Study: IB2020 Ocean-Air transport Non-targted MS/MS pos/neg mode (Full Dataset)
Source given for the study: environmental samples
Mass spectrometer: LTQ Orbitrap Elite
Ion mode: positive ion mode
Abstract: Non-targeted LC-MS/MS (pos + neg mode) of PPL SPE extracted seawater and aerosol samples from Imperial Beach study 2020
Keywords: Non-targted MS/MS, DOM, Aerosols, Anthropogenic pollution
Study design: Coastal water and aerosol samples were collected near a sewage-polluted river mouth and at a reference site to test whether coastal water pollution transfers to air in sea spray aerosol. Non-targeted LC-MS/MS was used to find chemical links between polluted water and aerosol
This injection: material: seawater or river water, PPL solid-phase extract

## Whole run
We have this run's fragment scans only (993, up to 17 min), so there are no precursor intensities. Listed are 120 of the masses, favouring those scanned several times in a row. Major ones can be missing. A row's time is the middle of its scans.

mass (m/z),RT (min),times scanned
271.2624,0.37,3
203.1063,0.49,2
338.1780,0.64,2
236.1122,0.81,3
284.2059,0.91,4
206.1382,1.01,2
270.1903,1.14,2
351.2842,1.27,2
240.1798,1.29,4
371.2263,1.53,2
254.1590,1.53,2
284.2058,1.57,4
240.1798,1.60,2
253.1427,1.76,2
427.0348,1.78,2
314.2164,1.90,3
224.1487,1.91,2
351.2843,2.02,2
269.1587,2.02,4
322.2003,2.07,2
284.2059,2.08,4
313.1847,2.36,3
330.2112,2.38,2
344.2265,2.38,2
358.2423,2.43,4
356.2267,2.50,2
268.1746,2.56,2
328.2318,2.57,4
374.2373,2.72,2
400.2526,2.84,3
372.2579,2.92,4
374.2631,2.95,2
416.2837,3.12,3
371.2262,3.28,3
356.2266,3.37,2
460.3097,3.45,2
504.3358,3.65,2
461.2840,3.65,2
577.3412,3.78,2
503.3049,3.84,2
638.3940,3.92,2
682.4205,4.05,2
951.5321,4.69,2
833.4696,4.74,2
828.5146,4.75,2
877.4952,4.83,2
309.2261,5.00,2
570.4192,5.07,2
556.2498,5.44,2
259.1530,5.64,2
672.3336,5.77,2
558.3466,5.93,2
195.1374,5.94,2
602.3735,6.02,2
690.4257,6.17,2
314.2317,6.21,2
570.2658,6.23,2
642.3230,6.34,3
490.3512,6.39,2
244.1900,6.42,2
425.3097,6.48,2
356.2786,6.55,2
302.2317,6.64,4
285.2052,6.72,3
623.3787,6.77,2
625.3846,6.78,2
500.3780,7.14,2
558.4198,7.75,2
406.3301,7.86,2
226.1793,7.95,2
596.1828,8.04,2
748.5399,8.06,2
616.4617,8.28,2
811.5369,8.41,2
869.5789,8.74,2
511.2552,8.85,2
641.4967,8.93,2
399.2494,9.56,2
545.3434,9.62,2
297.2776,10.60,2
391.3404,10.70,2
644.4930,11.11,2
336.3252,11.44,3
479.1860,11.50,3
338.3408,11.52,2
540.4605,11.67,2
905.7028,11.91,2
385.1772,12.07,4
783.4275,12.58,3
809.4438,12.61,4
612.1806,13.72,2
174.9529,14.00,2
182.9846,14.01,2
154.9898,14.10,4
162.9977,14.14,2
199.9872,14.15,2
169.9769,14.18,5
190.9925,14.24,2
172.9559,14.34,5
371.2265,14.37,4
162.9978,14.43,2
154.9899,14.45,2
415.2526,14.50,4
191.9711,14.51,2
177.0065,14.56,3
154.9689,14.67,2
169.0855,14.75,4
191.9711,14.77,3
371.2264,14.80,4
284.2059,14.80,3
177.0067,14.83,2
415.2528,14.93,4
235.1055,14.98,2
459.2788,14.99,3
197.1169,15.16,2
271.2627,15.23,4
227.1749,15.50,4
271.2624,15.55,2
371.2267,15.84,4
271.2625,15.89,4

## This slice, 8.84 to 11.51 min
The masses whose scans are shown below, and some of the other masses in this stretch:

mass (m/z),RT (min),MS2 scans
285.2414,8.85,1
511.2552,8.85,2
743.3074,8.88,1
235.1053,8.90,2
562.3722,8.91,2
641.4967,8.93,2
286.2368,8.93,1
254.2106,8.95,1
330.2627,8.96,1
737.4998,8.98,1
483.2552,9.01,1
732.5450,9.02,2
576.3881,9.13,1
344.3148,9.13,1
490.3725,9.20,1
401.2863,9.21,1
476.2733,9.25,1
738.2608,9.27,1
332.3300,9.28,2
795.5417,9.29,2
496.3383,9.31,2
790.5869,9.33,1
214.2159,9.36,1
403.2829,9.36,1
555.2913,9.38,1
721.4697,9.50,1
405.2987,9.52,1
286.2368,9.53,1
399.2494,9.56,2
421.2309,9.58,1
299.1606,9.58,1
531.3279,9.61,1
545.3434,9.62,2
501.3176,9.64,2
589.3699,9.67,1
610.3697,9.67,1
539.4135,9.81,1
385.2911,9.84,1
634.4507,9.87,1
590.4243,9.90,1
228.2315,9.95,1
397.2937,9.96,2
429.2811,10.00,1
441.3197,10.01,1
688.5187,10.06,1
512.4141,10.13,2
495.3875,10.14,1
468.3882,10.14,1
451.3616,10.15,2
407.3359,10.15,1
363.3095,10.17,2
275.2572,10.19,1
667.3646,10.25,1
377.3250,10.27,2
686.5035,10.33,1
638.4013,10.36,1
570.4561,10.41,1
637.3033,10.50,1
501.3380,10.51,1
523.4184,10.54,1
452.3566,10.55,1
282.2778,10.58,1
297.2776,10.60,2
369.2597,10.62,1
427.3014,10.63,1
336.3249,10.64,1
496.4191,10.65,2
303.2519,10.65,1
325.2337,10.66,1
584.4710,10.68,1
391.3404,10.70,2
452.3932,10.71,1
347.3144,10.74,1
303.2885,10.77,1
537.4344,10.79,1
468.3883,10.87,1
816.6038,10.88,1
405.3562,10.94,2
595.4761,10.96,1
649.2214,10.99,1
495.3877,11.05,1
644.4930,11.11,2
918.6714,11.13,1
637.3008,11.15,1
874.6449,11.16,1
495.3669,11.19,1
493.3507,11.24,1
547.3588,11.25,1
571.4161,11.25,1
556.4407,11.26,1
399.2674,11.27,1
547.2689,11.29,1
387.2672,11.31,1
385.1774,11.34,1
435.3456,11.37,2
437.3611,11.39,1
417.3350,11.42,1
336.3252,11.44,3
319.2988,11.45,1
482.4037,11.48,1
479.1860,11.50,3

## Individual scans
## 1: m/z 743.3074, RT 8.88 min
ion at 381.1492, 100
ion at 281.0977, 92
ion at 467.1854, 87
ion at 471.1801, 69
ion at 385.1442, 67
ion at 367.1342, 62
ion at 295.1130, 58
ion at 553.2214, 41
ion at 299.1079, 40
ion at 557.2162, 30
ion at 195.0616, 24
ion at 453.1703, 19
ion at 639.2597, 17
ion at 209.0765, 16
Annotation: Ion C33H52NaO17+, likely [M+Na]+ of C33H52O17; structure open. Confidence 0.97.
Candidates for C33H52O17 [M+Na]+, with the chance of each: 0.16 COC(=O)CC(C)OC(=O)CC(C)OC(=O)CC(C)OC(=O)CC(C)OC(=O)CC(C)OC(=O)CC(C)OC(=O)CC(C)OC(=O)CC(C)O (in silico); 0.84 other
Fragment ions: 195.0616: C8H12NaO4+; 209.0765: C9H14NaO4+; 281.0977: C12H18NaO6+; 295.1130: C13H20NaO6+; 299.1079: C12H20NaO7+; 367.1342: C16H24NaO8+; 381.1492: C17H26NaO8+; 385.1442: C16H26NaO9+; 453.1703: C20H30NaO10+; 467.1854: C21H32NaO10+; 471.1801: C20H32NaO11+; 553.2214: C25H38NaO12+; 557.2162: C24H38NaO13+

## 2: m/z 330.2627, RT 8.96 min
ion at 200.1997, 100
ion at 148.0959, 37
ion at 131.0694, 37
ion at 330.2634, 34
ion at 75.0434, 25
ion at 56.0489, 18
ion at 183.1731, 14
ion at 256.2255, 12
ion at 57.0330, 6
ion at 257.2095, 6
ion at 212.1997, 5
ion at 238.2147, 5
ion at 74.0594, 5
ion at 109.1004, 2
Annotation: Composition C18H36NO4+; not identified further. Confidence 0.93.
Fragment ions: 56.0489: C3H6N+; 57.0330: C3H5O+; 74.0594: C3H8NO+; 75.0434: C3H7O2+; 131.0694: C6H11O3+; 148.0959: C6H14NO3+; 183.1731: C12H23O+; 200.1997: C12H26NO+; 212.1997: C13H26NO+; 238.2147: C15H28NO+ (loss of C3H8O3); 256.2255: C15H30NO2+ (loss of C3H6O2); 257.2095: C15H29O3+ (loss of C3H7NO); 330.2634: precursor

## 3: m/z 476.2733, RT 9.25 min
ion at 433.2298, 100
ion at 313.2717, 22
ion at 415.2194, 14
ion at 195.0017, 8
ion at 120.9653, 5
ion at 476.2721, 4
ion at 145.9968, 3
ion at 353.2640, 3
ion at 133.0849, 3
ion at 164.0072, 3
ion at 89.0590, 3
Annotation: C21H44NO7P, seen as [M+Na]+: LPE 16:0. The spectrum gives chain length, not branching or attachment site.
Fragment ions: 145.9968: C2H6NNaO3P+; 164.0072: C2H8NNaO4P+; 195.0017: C3H9NaO6P+; 313.2717: C19H37O3+; 353.2640: C19H38NaO4+; 415.2194: C19H37NaO6P+ (loss of C2H7NO); 433.2298: C19H39NaO7P+ (loss of C2H5N); 476.2721: precursor

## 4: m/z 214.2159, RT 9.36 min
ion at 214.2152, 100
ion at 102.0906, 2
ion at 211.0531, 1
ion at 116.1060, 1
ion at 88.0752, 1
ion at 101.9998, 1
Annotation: Ion C13H28NO+, likely [M+H]+ of C13H27NO; structure open. Confidence 0.90.
Candidates for C13H27NO [M+H]+, with the chance of each: 0.13 Tridecanamide, CCCCCCCCCCCCC(N)=O; 0.09 N-methyldodecanamide, CCCCCCCCCCCC(=O)NC; 0.78 other
Fragment ions: 88.0752: C4H10NO+; 102.0906: C5H12NO+; 116.1060: C6H14NO+ (loss of C7H14); 214.2152: precursor

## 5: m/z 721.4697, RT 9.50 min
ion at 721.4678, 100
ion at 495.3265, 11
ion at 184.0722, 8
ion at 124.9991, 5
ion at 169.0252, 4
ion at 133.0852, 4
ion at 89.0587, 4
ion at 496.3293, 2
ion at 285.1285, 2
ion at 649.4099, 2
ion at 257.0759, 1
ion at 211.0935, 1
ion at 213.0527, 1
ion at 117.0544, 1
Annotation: By mass alone: 133.0852 C6H13O3+, 89.0587 C4H9O2+. Commonly read as 133.0852 (polyethylene glycol unit), 89.0587 (polyethylene glycol unit), though other structures fit.

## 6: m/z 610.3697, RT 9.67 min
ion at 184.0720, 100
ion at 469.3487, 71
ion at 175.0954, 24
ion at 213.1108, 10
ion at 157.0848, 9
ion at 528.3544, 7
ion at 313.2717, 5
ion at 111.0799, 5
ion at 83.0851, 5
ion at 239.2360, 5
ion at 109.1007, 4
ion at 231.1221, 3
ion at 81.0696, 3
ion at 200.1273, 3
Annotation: Composition C29H57NO10P+; not identified further. Confidence 0.99. Likely class: Glycerophospholipids.
Fragment ions: 83.0851: C6H11+; 111.0799: C7H11O+; 157.0848: C8H13O3+; 175.0954: C8H15O4+; 184.0720: C5H15NO4P+; 213.1108: C11H17O4+; 239.2360: C16H31O+; 313.2717: C19H37O3+; 469.3487: C27H49O6+

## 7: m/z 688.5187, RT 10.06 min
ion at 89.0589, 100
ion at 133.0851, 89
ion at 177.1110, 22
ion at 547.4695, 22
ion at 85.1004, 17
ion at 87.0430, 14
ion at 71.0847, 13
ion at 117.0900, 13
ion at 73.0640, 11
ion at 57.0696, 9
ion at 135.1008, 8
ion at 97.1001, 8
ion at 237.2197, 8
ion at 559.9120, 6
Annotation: Ion C34H74NO12+, likely [M+NH4]+ of C34H70O12; structure open. Confidence 0.93. Likely class: Organooxygen compounds.
Candidates for C34H70O12 [M+NH4]+, with the chance of each: 0.50 CCCCCCCCCCCCOCCOCCOCCOCCOCCOCCOCCOCCOCCOCCOCCO; 0.50 other
Fragment ions: 57.0696: C4H9+; 71.0847: C5H11+; 73.0640: C4H9O+; 85.1004: C6H13+; 87.0430: C4H7O2+; 89.0589: C4H9O2+; 97.1001: C7H13+; 117.0900: C6H13O2+; 133.0851: C6H13O3+; 135.1008: C6H15O3+; 177.1110: C8H17O4+; 237.2197: C16H29O+

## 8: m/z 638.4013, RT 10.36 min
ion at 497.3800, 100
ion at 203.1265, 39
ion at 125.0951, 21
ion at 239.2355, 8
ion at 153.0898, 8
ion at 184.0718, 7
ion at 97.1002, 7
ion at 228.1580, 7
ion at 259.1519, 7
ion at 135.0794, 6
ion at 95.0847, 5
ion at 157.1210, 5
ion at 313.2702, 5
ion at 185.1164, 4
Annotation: Composition C31H61NO10P+; not identified further. Confidence 1.00.
Fragment ions: 95.0847: C7H11+; 97.1002: C7H13+; 125.0951: C8H13O+; 135.0794: C9H11O+; 153.0898: C9H13O2+; 157.1210: C9H17O2+; 184.0718: C5H15NO4P+; 185.1164: C10H17O3+; 203.1265: C10H19O4+; 228.1580: C12H22NO3+; 239.2355: C16H31O+; 259.1519: C13H23O5+; 497.3800: C29H53O6+

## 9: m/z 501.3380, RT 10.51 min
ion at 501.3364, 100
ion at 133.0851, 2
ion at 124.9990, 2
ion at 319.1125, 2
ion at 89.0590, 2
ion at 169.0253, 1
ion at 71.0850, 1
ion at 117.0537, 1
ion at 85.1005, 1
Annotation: [M+Na]+ of C25H50O8; a weak lead is CCCCCCCCCCCCOCCOCCOCCOCCOCCOCC(=O)OC or something close to it. Confidence 0.59. Likely class: Carboxylic acids and derivatives. Another ion of the same compound would help confirm this.
Fragment ions: 71.0850: C5H11+; 85.1005: C6H13+; 89.0590: C4H9O2+; 117.0537: C5H9O3+; 133.0851: C6H13O3+; 501.3364: precursor

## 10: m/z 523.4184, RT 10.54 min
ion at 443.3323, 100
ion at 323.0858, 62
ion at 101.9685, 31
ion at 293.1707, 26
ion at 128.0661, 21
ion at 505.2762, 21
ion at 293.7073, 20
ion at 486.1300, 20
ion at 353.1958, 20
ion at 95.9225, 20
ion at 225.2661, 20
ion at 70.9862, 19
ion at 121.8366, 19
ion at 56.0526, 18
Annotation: Tentative composition C28H59O8+. A better scan would help confirm this.

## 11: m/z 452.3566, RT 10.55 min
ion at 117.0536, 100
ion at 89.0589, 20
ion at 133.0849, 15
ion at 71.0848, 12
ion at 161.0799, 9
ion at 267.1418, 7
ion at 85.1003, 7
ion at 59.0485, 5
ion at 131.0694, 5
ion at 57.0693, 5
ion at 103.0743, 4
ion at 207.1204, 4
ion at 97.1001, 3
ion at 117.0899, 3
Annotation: [M+NH4]+ of C23H46O7; a weak lead is CCCCCCCCCCCCOCCOCCOCCOCCOCC(=O)OC or something close to it. Confidence 0.61.
Fragment ions: 57.0693: C4H9+; 59.0485: C3H7O+; 71.0848: C5H11+; 85.1003: C6H13+; 89.0589: C4H9O2+; 103.0743: C5H11O2+; 117.0536: C5H9O3+; 131.0694: C6H11O3+; 133.0849: C6H13O3+; 161.0799: C7H13O4+; 267.1418: C11H23O7+

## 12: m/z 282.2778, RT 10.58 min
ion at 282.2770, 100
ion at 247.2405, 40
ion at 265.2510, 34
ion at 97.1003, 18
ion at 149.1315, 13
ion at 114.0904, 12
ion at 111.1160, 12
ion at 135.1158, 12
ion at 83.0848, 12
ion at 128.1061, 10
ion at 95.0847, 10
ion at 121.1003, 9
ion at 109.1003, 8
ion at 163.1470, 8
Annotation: A weak lead: FA 18:1 amide, C18H35NO, [M+H]+. Confidence 0.51.
Fragment ions: 83.0848: C6H11+; 95.0847: C7H11+; 97.1003: C7H13+; 109.1003: C8H13+; 111.1160: C8H15+; 114.0904: C6H12NO+; 121.1003: C9H13+; 128.1061: C7H14NO+; 135.1158: C10H15+; 149.1315: C11H17+; 247.2405: C18H31+ (loss of H2O + NH3); 265.2510: C18H33O+ (loss of NH3); 282.2770: precursor

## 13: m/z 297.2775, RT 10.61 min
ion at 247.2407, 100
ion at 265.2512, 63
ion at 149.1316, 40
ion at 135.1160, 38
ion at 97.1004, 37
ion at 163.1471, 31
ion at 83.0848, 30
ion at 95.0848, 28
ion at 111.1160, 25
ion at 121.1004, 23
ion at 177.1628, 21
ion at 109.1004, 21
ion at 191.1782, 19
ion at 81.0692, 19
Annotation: Ion C19H37O2+, likely [M+H]+ of C19H36O2; structure open. Confidence 0.83. Likely class: Fatty Acyls.
Fragment ions: 81.0692: C6H9+; 83.0848: C6H11+; 95.0848: C7H11+; 97.1004: C7H13+; 109.1004: C8H13+; 111.1160: C8H15+; 121.1004: C9H13+; 135.1160: C10H15+; 149.1316: C11H17+; 163.1471: C12H19+; 247.2407: C18H31+; 265.2512: C18H33O+ (loss of CH4O)

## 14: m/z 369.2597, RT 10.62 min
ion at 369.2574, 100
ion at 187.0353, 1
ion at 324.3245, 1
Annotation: Composition C19H38NaO5+; not identified further. Another ion of the same compound would help confirm this.

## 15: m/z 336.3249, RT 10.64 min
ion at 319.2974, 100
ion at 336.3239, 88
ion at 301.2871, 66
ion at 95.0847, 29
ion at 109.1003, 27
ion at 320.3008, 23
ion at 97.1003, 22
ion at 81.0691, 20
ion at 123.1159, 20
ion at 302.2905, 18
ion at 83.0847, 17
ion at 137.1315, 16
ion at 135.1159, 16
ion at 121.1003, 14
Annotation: A weak lead: FA 22:2 amide, C22H41NO, [M+H]+. Confidence 0.62.
Fragment ions: 81.0691: C6H9+; 83.0847: C6H11+; 95.0847: C7H11+; 97.1003: C7H13+; 109.1003: C8H13+; 121.1003: C9H13+; 123.1159: C9H15+; 135.1159: C10H15+; 137.1315: C10H17+; 301.2871: C22H37+ (loss of H2O + NH3); 319.2974: C22H39O+ (loss of NH3); 336.3239: precursor

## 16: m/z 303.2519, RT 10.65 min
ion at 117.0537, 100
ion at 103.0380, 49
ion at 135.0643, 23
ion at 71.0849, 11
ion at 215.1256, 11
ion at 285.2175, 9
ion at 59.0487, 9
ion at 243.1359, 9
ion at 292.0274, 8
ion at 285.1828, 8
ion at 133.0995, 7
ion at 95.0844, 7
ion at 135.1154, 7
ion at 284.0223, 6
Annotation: Ion C17H35O4+, likely [M+H]+ of C17H34O4; structure open. Confidence 0.79.
Fragment ions: 59.0487: C3H7O+; 71.0849: C5H11+; 95.0844: C7H11+; 103.0380: C4H7O3+; 117.0537: C5H9O3+; 133.0995: C10H13+; 135.0643: C5H11O4+; 135.1154: C10H15+

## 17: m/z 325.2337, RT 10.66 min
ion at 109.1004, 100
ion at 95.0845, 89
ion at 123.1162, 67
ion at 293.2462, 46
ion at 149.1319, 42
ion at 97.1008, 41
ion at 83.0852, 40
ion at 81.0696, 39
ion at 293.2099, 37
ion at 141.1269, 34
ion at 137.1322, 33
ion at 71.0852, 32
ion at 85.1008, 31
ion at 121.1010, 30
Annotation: Elutes with scan 16, and the two masses fit one molecule, C17H34O4, as [M+H]+ there and [M+Na]+ here. That would make the ion C17H34NaO4+.
Fragment ions: 71.0852: C5H11+; 81.0696: C6H9+; 83.0852: C6H11+; 85.1008: C6H13+; 95.0845: C7H11+; 97.1008: C7H13+; 109.1004: C8H13+; 121.1010: C9H13+; 123.1162: C9H15+; 137.1322: C10H17+; 141.1269: C9H17O+; 149.1319: C11H17+

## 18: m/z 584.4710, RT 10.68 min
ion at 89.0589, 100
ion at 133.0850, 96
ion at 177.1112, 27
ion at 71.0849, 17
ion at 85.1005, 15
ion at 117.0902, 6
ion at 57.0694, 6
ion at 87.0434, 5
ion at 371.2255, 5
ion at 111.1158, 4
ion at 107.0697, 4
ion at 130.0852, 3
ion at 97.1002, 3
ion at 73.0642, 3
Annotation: [M+NH4]+ of C30H62O9; a weak lead is CCCCCCCCCCCCCCOCCOCCOCCOCCOCCOCCOCCOCCO or something close to it. Confidence 0.57.
Fragment ions: 57.0694: C4H9+; 71.0849: C5H11+; 85.1005: C6H13+; 87.0434: C4H7O2+; 89.0589: C4H9O2+; 117.0902: C6H13O2+; 133.0850: C6H13O3+; 177.1112: C8H17O4+; 371.2255: C16H35O9+

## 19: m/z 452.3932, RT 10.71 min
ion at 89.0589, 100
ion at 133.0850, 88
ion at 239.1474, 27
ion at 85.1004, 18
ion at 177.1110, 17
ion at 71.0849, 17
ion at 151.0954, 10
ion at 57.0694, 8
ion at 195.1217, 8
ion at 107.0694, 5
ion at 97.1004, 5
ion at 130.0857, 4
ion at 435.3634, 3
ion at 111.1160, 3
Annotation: Likely CCCCCCCCCCCCCCOCCOCCOCCOCCOCCO or a close isomer (C24H50O6, [M+NH4]+). Confidence 0.73.
Fragment ions: 57.0694: C4H9+; 71.0849: C5H11+; 85.1004: C6H13+; 97.1004: C7H13+; 107.0694: C4H11O3+; 151.0954: C6H15O4+; 195.1217: C8H19O5+; 239.1474: C10H23O6+

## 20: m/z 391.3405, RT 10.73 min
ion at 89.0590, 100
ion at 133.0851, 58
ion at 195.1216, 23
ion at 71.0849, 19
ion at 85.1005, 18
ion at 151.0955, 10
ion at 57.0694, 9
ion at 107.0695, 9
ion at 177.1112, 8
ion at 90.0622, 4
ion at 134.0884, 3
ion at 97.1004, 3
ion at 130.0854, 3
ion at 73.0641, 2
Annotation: [M+H]+ of C22H46O5; a weak lead is 2-[2-[2-(2-tetradecoxyethoxy)ethoxy]ethoxy]ethanol, CCCCCCCCCCCCCCOCCOCCOCCOCCO or something close to it. Confidence 0.65. Likely class: Organooxygen compounds.
Fragment ions: 57.0694: C4H9+; 71.0849: C5H11+; 85.1005: C6H13+; 107.0695: C4H11O3+; 151.0955: C6H15O4+; 195.1216: C8H19O5+

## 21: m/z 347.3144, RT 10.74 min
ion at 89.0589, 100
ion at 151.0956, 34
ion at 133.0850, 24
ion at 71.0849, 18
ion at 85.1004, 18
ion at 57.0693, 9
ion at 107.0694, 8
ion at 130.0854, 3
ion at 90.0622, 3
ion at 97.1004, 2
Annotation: Likely 2-[2-(2-tetradecoxyethoxy)ethoxy]ethanol, CCCCCCCCCCCCCCOCCOCCOCCO or a close isomer (C20H42O4, [M+H]+). Confidence 0.71.
Fragment ions: 57.0693: C4H9+; 71.0849: C5H11+; 85.1004: C6H13+; 107.0694: C4H11O3+; 151.0956: C6H15O4+

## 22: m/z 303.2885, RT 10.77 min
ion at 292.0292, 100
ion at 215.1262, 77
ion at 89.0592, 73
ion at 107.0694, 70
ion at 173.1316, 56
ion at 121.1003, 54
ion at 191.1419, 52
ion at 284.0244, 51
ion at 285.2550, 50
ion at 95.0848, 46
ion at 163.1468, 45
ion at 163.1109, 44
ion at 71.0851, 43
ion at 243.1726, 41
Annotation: Composition C18H39O3+; not identified further. A better scan would help confirm this.

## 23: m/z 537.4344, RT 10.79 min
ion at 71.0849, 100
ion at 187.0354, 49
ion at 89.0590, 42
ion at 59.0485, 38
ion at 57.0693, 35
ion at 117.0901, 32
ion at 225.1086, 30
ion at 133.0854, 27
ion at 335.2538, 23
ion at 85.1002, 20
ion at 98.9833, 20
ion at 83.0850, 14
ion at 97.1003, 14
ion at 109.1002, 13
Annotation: Ion C29H61O8+, likely [M+H]+ of C29H60O8; structure open. A better scan would help confirm this. Confidence 0.78.
Candidates for C29H60O8 [M+H]+, with the chance of each: 0.10 CCCCCCCCOCC(C)OCC(C)OCC(C)OCC(C)OCC(C)OCC(C)OCC(C)O (in silico); 0.90 other
Fragment ions: 57.0693: C4H9+; 59.0485: C3H7O+; 71.0849: C5H11+; 83.0850: C6H11+; 85.1002: C6H13+; 97.1003: C7H13+; 109.1002: C8H13+; 117.0901: C6H13O2+

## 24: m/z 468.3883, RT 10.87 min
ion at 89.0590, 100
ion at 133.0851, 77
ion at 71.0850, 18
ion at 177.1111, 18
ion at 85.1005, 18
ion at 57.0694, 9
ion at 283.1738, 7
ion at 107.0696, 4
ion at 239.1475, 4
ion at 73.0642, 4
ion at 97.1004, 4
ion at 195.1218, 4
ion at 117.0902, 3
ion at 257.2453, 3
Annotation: [M+NH4]+ of C24H50O7; a weak lead is Hexaethylene glycol monododecyl ether, CCCCCCCCCCCCOCCOCCOCCOCCOCCOCCO or something close to it. Confidence 0.57.
Fragment ions: 57.0694: C4H9+; 71.0850: C5H11+; 73.0642: C4H9O+; 85.1005: C6H13+; 107.0696: C4H11O3+; 239.1475: C10H23O6+; 283.1738: C12H27O7+

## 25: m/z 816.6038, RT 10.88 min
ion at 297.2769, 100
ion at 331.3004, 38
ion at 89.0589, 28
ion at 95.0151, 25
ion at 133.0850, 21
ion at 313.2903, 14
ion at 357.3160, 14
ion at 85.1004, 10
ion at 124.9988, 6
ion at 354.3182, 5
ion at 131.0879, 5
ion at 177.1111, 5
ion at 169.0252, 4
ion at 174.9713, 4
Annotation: By mass alone: 133.0850 C6H13O3+, 89.0589 C4H9O2+, 85.1004 C6H13+. Commonly read as 133.0850 (polyethylene glycol unit), 89.0589 (polyethylene glycol unit), though other structures fit.

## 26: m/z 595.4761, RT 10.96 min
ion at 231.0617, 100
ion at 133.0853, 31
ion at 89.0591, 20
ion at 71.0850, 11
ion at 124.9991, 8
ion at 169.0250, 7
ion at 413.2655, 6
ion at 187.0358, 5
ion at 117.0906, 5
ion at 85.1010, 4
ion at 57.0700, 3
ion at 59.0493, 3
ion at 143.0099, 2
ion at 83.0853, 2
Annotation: Tentative composition C32H67O9+. A better scan would help confirm this. Much of the strong signal is not assigned to this ion.

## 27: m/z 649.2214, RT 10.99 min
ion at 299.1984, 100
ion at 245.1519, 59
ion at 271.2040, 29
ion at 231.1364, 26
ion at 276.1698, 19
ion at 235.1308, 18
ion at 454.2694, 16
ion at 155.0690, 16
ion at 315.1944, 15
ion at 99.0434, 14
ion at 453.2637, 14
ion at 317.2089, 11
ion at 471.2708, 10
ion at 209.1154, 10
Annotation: By mass alone: 155.0690 C8H11O3+, 99.0434 C5H7O2+.

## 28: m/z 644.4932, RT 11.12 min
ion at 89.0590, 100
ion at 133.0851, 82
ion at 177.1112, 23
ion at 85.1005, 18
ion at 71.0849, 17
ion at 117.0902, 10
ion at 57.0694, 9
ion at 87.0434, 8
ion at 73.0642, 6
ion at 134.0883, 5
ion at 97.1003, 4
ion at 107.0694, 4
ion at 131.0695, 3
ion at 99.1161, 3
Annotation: [M+NH4]+ of C32H66O11; a weak lead is CCCCCCCCCCCCOCCOCCOCCOCCOCCOCCOCCOCCOCCOCCO or something close to it. Confidence 0.54.
Fragment ions: 57.0694: C4H9+; 71.0849: C5H11+; 73.0642: C4H9O+; 85.1005: C6H13+; 87.0434: C4H7O2+; 89.0590: C4H9O2+; 117.0902: C6H13O2+; 133.0851: C6H13O3+; 177.1112: C8H17O4+

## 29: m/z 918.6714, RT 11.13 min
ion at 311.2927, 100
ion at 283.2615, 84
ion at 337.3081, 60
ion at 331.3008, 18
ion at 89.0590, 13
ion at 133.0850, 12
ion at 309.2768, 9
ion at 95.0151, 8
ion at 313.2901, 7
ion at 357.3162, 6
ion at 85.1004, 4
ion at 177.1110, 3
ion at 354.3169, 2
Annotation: [M+NH4]+ of C46H92O16; a weak lead is CCCCCCCCCCCCCCCCCC(=O)OCCOCCOCCOCCOCCOCCOCCOCCOCCOCCOCCOCCOCCOCCO or something close to it. A better scan would help confirm this. Confidence 0.65.
Fragment ions: 89.0590: C4H9O2+; 133.0850: C6H13O3+; 283.2615: C18H35O2+; 309.2768: C20H37O2+; 311.2927: C20H39O2+; 337.3081: C22H41O2+

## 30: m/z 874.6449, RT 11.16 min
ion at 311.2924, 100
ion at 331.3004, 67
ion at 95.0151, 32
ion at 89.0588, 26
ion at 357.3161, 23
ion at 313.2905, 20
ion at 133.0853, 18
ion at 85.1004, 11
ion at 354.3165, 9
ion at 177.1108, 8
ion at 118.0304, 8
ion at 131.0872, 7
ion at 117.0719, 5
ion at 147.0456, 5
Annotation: Ion C44H92NO15+, likely [M+NH4]+ of C44H88O15; structure open. A better scan would help confirm this. Confidence 0.83.
Candidates for C44H88O15 [M+NH4]+, with the chance of each: 0.17 CCCCCCCCCCCCCCCCCC(=O)OCCOCCOCCOCCOCCOCCOCCOCCOCCOCCOCCOCCOCCO (in silico); 0.83 other
Fragment ions: 85.1004: C6H13+; 89.0588: C4H9O2+; 133.0853: C6H13O3+; 177.1108: C8H17O4+; 311.2924: C20H39O2+

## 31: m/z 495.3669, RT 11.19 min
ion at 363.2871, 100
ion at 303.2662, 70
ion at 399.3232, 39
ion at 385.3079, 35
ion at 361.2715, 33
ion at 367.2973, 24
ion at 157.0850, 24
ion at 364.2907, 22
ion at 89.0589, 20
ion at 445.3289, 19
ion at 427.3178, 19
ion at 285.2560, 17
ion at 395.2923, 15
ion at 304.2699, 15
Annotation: Ion C29H51O6+, likely [M+H]+ of C29H50O6; structure open. Confidence 0.94.
Fragment ions: 157.0850: C8H13O3+; 285.2560: C21H33+; 303.2662: C21H35O+; 361.2715: C23H37O3+; 363.2871: C23H39O3+; 367.2973: C26H39O+; 385.3079: C26H41O2+; 395.2923: C27H39O2+; 399.3232: C27H43O2+; 427.3178: C28H43O3+; 445.3289: C28H45O4+

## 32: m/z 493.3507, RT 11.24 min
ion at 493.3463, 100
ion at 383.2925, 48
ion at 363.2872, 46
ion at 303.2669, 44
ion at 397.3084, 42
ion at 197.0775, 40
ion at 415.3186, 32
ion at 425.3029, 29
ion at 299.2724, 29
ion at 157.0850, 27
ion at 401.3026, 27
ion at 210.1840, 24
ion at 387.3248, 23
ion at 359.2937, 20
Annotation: Ion C29H49O6+, likely [M+H]+ of C29H48O6; structure open. Confidence 0.83.
Fragment ions: 157.0850: C8H13O3+; 303.2669: C21H35O+; 363.2872: C23H39O3+; 383.2925: C26H39O2+; 397.3084: C27H41O2+; 401.3026: C26H41O3+ (loss of C3H8O3); 415.3186: C27H43O3+ (loss of C2H6O3); 425.3029: C28H41O3+; 493.3463: precursor

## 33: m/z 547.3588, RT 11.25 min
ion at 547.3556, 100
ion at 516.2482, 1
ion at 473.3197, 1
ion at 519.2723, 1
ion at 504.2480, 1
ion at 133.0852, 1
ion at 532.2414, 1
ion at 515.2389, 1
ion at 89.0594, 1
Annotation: Tentative composition C27H56KO8+. Another ion of the same compound would help confirm this.

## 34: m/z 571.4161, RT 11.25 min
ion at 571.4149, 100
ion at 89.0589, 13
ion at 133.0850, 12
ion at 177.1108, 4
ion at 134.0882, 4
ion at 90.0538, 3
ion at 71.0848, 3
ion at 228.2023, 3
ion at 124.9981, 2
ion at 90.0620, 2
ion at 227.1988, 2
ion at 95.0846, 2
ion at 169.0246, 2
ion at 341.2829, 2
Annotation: Tentative composition C30H60NaO8+. Confidence 0.59.
Fragment ions: 71.0848: C5H11+; 95.0846: C7H11+; 227.1988: C14H27O2+; 571.4149: precursor

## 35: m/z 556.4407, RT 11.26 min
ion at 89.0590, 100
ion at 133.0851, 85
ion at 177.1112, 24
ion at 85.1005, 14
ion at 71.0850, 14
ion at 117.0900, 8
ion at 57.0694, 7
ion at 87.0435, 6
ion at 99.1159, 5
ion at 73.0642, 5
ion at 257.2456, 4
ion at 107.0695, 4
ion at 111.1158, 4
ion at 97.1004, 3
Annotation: [M+NH4]+ of C28H58O9; a weak lead is Octaethylene glycol monododecyl ether, CCCCCCCCCCCCOCCOCCOCCOCCOCCOCCOCCOCCO or something close to it. Confidence 0.57.
Fragment ions: 57.0694: C4H9+; 71.0850: C5H11+; 73.0642: C4H9O+; 85.1005: C6H13+; 87.0435: C4H7O2+; 89.0590: C4H9O2+; 99.1159: C7H15+; 107.0695: C4H11O3+; 117.0900: C6H13O2+; 133.0851: C6H13O3+; 177.1112: C8H17O4+; 257.2456: C16H33O2+

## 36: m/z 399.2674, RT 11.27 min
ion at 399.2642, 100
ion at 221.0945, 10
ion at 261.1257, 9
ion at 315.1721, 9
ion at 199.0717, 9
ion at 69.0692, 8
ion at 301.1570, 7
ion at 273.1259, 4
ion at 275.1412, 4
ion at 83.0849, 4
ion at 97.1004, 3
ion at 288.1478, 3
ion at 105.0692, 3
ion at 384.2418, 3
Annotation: Formula candidates: C29H35O+, score 0.64. Under C29H35O+: fragment formulas: 315.1721 C23H23O+, 301.1570 C22H21O+, 275.1412 C20H19O+, 273.1259 C20H17O+, 261.1257 C19H17O+, 221.0945 C16H13O+, 105.0692 C8H9+, 97.1004 C7H13+, 83.0849 C6H11+, 69.0692 C5H9+.

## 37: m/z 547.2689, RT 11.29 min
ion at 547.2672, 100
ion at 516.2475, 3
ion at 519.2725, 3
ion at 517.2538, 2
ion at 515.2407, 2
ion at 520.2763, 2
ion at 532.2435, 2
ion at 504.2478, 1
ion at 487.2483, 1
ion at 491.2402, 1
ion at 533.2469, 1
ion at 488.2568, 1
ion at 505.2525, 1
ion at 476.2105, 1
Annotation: Tentative composition C34H35N4O3+. Confidence 0.54.
Candidates for C34H34N4O3 [M+H]+, with the chance of each: 0.45 C=CC1=C(C)C2=NC1=CC1=NC(=CC3=C(C)C4=C(O)C5(OC)C(=O)CCC6C(=C5C4=N3)NC(=C2)C6C)C(CC)=C1C; 0.55 other
Fragment ions: 476.2105: C34H26N3+; 491.2402: C31H31N4O2+ (loss of C3H4O); 504.2478: C32H32N4O2+•; 515.2407: C33H31N4O2+ (loss of CH4O); 516.2475: C33H32N4O2+•; 519.2725: C33H35N4O2+ (loss of CO); 532.2435: C33H32N4O3+•; 547.2672: precursor

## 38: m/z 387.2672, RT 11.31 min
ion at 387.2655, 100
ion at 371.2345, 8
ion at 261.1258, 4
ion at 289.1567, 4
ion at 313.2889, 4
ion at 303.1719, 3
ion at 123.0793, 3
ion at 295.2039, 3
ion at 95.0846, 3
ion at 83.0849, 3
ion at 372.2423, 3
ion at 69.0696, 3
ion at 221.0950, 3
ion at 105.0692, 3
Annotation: Formula candidates: C28H35O+, score 0.88. Under C28H35O+: fragment formulas: 371.2345 C27H31O+, 303.1719 C22H23O+, 295.2039 C21H27O+, 289.1567 C21H21O+, 261.1258 C19H17O+, 221.0950 C16H13O+, 123.0793 C8H11O+, 105.0692 C8H9+, 95.0846 C7H11+, 83.0849 C6H11+, 69.0696 C5H9+.

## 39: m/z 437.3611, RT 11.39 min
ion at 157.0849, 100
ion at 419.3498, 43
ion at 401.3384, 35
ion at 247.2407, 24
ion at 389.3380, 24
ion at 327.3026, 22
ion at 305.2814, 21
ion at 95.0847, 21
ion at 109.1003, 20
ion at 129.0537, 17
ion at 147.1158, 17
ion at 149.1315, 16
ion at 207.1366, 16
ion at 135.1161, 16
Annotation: Composition C27H49O4+; not identified further. Confidence 0.97.
Fragment ions: 95.0847: C7H11+; 109.1003: C8H13+; 129.0537: C6H9O3+; 135.1161: C10H15+; 147.1158: C11H15+; 149.1315: C11H17+; 157.0849: C8H13O3+; 207.1366: C13H19O2+; 247.2407: C18H31+; 305.2814: C21H37O+; 327.3026: C24H39+; 389.3380: C26H45O2+ (loss of CH4O2); 401.3384: C27H45O2+ (loss of 2 H2O); 419.3498: C27H47O3+ (loss of H2O)

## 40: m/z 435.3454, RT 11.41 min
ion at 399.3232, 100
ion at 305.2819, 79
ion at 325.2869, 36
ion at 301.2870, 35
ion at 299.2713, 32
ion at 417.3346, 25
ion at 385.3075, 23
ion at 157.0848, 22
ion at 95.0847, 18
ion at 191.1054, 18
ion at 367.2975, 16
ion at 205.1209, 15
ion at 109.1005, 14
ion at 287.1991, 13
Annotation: Composition C27H47O4+; not identified further. Confidence 1.00.
Fragment ions: 95.0847: C7H11+; 109.1005: C8H13+; 157.0848: C8H13O3+; 191.1054: C12H15O2+; 205.1209: C13H17O2+; 299.2713: C22H35+; 301.2870: C22H37+; 305.2819: C21H37O+; 325.2869: C24H37+; 367.2975: C26H39O+; 385.3075: C26H41O2+; 399.3232: C27H43O2+ (loss of 2 H2O); 417.3346: C27H45O3+ (loss of H2O)

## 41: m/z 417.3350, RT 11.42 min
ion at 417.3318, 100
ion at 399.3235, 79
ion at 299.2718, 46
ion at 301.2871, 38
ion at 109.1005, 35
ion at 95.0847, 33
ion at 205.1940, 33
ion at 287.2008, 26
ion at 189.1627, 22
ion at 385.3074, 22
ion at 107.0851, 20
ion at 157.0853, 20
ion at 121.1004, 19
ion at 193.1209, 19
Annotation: Composition C27H45O3+; not identified further. Confidence 0.97.
Fragment ions: 95.0847: C7H11+; 107.0851: C8H11+; 109.1005: C8H13+; 121.1004: C9H13+; 157.0853: C8H13O3+; 189.1627: C14H21+; 193.1209: C12H17O2+; 205.1940: C15H25+; 299.2718: C22H35+; 301.2871: C22H37+; 385.3074: C26H41O2+ (loss of CH4O); 399.3235: C27H43O2+ (loss of H2O); 417.3318: precursor

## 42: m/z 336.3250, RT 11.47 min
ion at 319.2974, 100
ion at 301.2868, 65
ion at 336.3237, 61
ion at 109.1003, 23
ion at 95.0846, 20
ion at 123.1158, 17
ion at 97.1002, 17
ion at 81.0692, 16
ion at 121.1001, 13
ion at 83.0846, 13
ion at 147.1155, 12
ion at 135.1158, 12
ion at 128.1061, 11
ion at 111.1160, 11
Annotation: Composition C22H42NO+; not identified further. Confidence 0.99.
Fragment ions: 81.0692: C6H9+; 83.0846: C6H11+; 95.0846: C7H11+; 97.1002: C7H13+; 109.1003: C8H13+; 111.1160: C8H15+; 121.1001: C9H13+; 123.1158: C9H15+; 128.1061: C7H14NO+; 135.1158: C10H15+; 147.1155: C11H15+; 301.2868: C22H37+ (loss of H2O + NH3); 319.2974: C22H39O+ (loss of NH3); 336.3237: precursor

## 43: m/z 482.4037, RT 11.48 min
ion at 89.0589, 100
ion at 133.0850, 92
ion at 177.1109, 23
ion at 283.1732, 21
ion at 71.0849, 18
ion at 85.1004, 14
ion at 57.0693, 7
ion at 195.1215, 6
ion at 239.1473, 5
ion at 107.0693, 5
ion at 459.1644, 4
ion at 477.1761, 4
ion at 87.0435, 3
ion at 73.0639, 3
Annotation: Ion C25H56NO7+, likely [M+NH4]+ of C25H52O7; structure open. Confidence 0.86.
Candidates for C25H52O7 [M+NH4]+, with the chance of each: 0.27 CCCCCCCCCCCCCOCCOCCOCCOCCOCCOCCO; 0.08 CCCCCCCCCCCC(C)OCCOCCOCCOCCOCCOCCO (in silico); 0.65 other
Fragment ions: 57.0693: C4H9+; 71.0849: C5H11+; 85.1004: C6H13+; 107.0693: C4H11O3+; 195.1215: C8H19O5+; 239.1473: C10H23O6+; 283.1732: C12H27O7+

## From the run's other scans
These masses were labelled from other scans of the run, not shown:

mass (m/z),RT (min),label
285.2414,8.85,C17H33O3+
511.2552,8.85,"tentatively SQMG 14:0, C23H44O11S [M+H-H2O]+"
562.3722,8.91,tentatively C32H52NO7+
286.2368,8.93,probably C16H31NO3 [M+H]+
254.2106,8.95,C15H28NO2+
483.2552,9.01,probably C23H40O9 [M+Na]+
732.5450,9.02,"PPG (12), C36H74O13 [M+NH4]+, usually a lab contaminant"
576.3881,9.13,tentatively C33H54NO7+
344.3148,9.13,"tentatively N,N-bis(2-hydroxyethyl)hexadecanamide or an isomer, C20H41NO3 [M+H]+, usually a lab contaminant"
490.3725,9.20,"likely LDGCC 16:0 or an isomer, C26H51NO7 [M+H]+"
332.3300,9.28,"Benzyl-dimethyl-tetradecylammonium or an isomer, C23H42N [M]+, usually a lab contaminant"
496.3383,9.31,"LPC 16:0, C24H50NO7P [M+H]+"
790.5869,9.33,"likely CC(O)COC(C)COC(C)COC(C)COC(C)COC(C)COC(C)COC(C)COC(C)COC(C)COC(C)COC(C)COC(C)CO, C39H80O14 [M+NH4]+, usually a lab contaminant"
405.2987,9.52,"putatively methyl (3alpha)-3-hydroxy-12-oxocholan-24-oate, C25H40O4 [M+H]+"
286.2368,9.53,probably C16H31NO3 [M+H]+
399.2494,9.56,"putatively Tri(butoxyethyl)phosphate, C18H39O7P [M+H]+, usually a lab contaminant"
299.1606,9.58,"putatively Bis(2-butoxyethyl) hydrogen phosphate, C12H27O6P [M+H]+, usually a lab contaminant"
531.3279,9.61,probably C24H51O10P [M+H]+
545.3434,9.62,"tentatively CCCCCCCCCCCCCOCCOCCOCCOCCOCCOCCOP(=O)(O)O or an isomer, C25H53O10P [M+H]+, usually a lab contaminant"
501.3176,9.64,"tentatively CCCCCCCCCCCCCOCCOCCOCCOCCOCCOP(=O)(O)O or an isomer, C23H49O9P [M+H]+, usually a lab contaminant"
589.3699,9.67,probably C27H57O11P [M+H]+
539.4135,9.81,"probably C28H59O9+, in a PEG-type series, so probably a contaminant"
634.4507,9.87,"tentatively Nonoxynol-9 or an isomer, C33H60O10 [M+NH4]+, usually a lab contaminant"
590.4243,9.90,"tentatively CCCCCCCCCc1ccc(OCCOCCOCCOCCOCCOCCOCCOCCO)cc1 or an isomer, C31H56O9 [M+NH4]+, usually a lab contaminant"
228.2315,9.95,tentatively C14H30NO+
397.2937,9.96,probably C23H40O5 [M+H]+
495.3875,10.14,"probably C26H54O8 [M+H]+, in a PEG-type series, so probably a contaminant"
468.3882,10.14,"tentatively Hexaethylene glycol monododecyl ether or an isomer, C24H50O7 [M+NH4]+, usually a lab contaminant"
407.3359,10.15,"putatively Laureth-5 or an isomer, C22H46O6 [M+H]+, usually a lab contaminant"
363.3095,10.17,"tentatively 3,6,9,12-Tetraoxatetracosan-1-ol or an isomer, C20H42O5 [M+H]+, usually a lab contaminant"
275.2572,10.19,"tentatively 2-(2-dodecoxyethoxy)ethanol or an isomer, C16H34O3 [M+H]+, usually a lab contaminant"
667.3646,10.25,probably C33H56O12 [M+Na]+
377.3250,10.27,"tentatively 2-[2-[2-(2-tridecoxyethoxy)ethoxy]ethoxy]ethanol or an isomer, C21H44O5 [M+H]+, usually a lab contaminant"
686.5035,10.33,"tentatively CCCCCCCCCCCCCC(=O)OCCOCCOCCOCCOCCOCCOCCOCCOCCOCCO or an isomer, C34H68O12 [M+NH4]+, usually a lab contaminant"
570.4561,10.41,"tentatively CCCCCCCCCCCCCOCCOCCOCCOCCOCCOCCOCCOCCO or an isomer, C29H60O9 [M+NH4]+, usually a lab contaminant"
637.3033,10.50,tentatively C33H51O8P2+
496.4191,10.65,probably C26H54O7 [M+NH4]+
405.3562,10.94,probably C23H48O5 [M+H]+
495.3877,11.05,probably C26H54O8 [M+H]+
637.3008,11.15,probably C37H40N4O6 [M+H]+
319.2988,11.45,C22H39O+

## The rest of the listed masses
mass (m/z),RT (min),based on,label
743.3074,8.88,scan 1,probably C33H52O17 [M+Na]+
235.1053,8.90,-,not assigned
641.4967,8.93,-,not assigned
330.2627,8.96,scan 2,C18H36NO4+
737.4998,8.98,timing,"probably [M+Na]+ of the molecule that gives 732.5450 (PPG (12)), usually a lab contaminant"
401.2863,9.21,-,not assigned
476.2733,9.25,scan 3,"putatively LPE 16:0, C21H44NO7P [M+Na]+"
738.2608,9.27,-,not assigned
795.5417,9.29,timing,"probably [M+Na]+ of the molecule that gives 790.5869 (C39H80O14), usually a lab contaminant"
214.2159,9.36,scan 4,probably C13H27NO [M+H]+
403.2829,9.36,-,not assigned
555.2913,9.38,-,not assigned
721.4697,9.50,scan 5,not assigned
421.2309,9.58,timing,"probably [M+Na]+ of the molecule that gives 399.2494 (putatively Tri(butoxyethyl)phosphate), usually a lab contaminant"
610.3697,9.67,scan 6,C29H57NO10P+
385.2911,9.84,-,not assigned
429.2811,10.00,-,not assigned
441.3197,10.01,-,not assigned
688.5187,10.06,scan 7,"probably C34H70O12 [M+NH4]+, in a PEG-type series, so probably a contaminant"
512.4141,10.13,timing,"probably [M+NH4]+ of the molecule that gives 495.3875 (C26H54O8), in a PEG-type series, so probably a contaminant"
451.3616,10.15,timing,"probably [M+H]+ of the molecule that gives 468.3882 (tentatively Hexaethylene glycol monododecyl ether or an isomer), usually a lab contaminant"
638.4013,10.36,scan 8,C31H61NO10P+
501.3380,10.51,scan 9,"tentatively CCCCCCCCCCCCOCCOCCOCCOCCOCCOCC(=O)OC or an isomer, C25H50O8 [M+Na]+, usually a lab contaminant"
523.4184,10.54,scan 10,tentatively C28H59O8+
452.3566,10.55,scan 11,"tentatively CCCCCCCCCCCCOCCOCCOCCOCCOCC(=O)OC or an isomer, C23H46O7 [M+NH4]+, usually a lab contaminant"
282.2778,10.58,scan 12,"tentatively FA 18:1 amide, C18H35NO [M+H]+, usually a lab contaminant"
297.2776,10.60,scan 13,probably C19H36O2 [M+H]+
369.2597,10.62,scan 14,probably C19H38NaO5+
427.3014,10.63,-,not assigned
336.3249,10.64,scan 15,"tentatively FA 22:2 amide, C22H41NO [M+H]+, usually a lab contaminant"
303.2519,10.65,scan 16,probably C17H34O4 [M+H]+
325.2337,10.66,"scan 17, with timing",probably [M+Na]+ of the molecule that gives 303.2519 (C17H34O4)
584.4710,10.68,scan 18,"tentatively CCCCCCCCCCCCCCOCCOCCOCCOCCOCCOCCOCCOCCO or an isomer, C30H62O9 [M+NH4]+, usually a lab contaminant"
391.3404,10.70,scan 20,"tentatively 2-[2-[2-(2-tetradecoxyethoxy)ethoxy]ethoxy]ethanol or an isomer, C22H46O5 [M+H]+, usually a lab contaminant"
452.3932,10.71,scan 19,"likely CCCCCCCCCCCCCCOCCOCCOCCOCCOCCO or an isomer, C24H50O6 [M+NH4]+, usually a lab contaminant"
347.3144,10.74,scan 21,"likely 2-[2-(2-tetradecoxyethoxy)ethoxy]ethanol or an isomer, C20H42O4 [M+H]+, usually a lab contaminant"
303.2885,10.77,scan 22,probably C18H39O3+
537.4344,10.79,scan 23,probably C29H60O8 [M+H]+
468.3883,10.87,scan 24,"tentatively Hexaethylene glycol monododecyl ether or an isomer, C24H50O7 [M+NH4]+, usually a lab contaminant"
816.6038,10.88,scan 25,not assigned
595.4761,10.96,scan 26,tentatively C32H67O9+ (the spectrum may be mixed)
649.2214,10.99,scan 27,not assigned
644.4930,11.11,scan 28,"tentatively CCCCCCCCCCCCOCCOCCOCCOCCOCCOCCOCCOCCOCCOCCO or an isomer, C32H66O11 [M+NH4]+, usually a lab contaminant"
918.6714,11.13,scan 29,"tentatively CCCCCCCCCCCCCCCCCC(=O)OCCOCCOCCOCCOCCOCCOCCOCCOCCOCCOCCOCCOCCOCCO or an isomer, C46H92O16 [M+NH4]+, usually a lab contaminant"
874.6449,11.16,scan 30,probably C44H88O15 [M+NH4]+
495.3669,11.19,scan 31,probably C29H50O6 [M+H]+
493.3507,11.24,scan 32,probably C29H48O6 [M+H]+
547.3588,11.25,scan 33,tentatively C27H56KO8+
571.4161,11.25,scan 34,tentatively C30H60NaO8+
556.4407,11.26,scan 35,"tentatively Octaethylene glycol monododecyl ether or an isomer, C28H58O9 [M+NH4]+, usually a lab contaminant"
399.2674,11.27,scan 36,not assigned
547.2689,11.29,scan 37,tentatively C34H35N4O3+
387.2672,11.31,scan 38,not assigned
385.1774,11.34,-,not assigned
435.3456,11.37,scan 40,C27H47O4+
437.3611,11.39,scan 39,C27H49O4+
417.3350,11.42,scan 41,C27H45O3+
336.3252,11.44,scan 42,C22H42NO+
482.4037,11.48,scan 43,probably C25H52O7 [M+NH4]+
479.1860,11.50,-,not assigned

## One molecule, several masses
- At 9.02 min, 2 masses probably come from one molecule, PPG (12) (C36H74O13), usually a lab contaminant: 732.5450 [M+NH4]+ and 737.4998 [M+Na]+.
- At 9.33 min, 2 masses probably come from one molecule, likely CC(O)COC(C)COC(C)COC(C)COC(C)COC(C)COC(C)COC(C)COC(C)COC(C)COC(C)COC(C)COC(C)CO (C39H80O14), usually a lab contaminant: 790.5869 [M+NH4]+ and 795.5417 [M+Na]+.
- At 9.56 min, 2 masses probably come from one molecule, putatively Tri(butoxyethyl)phosphate (C18H39O7P), usually a lab contaminant: 399.2494 [M+H]+ and 421.2309 [M+Na]+.
- At 10.14 min, 2 masses probably come from one molecule, C26H54O8, in a PEG-type series, so probably a contaminant: 495.3875 [M+H]+ and 512.4141 [M+NH4]+.
- At 10.14 min, 2 masses probably come from one molecule, tentatively Hexaethylene glycol monododecyl ether or an isomer (C24H50O7), usually a lab contaminant: 468.3882 [M+NH4]+ and 451.3616 [M+H]+.
- At 10.65 min, 2 masses probably come from one molecule, C17H34O4: 303.2519 [M+H]+ and 325.2337 [M+Na]+.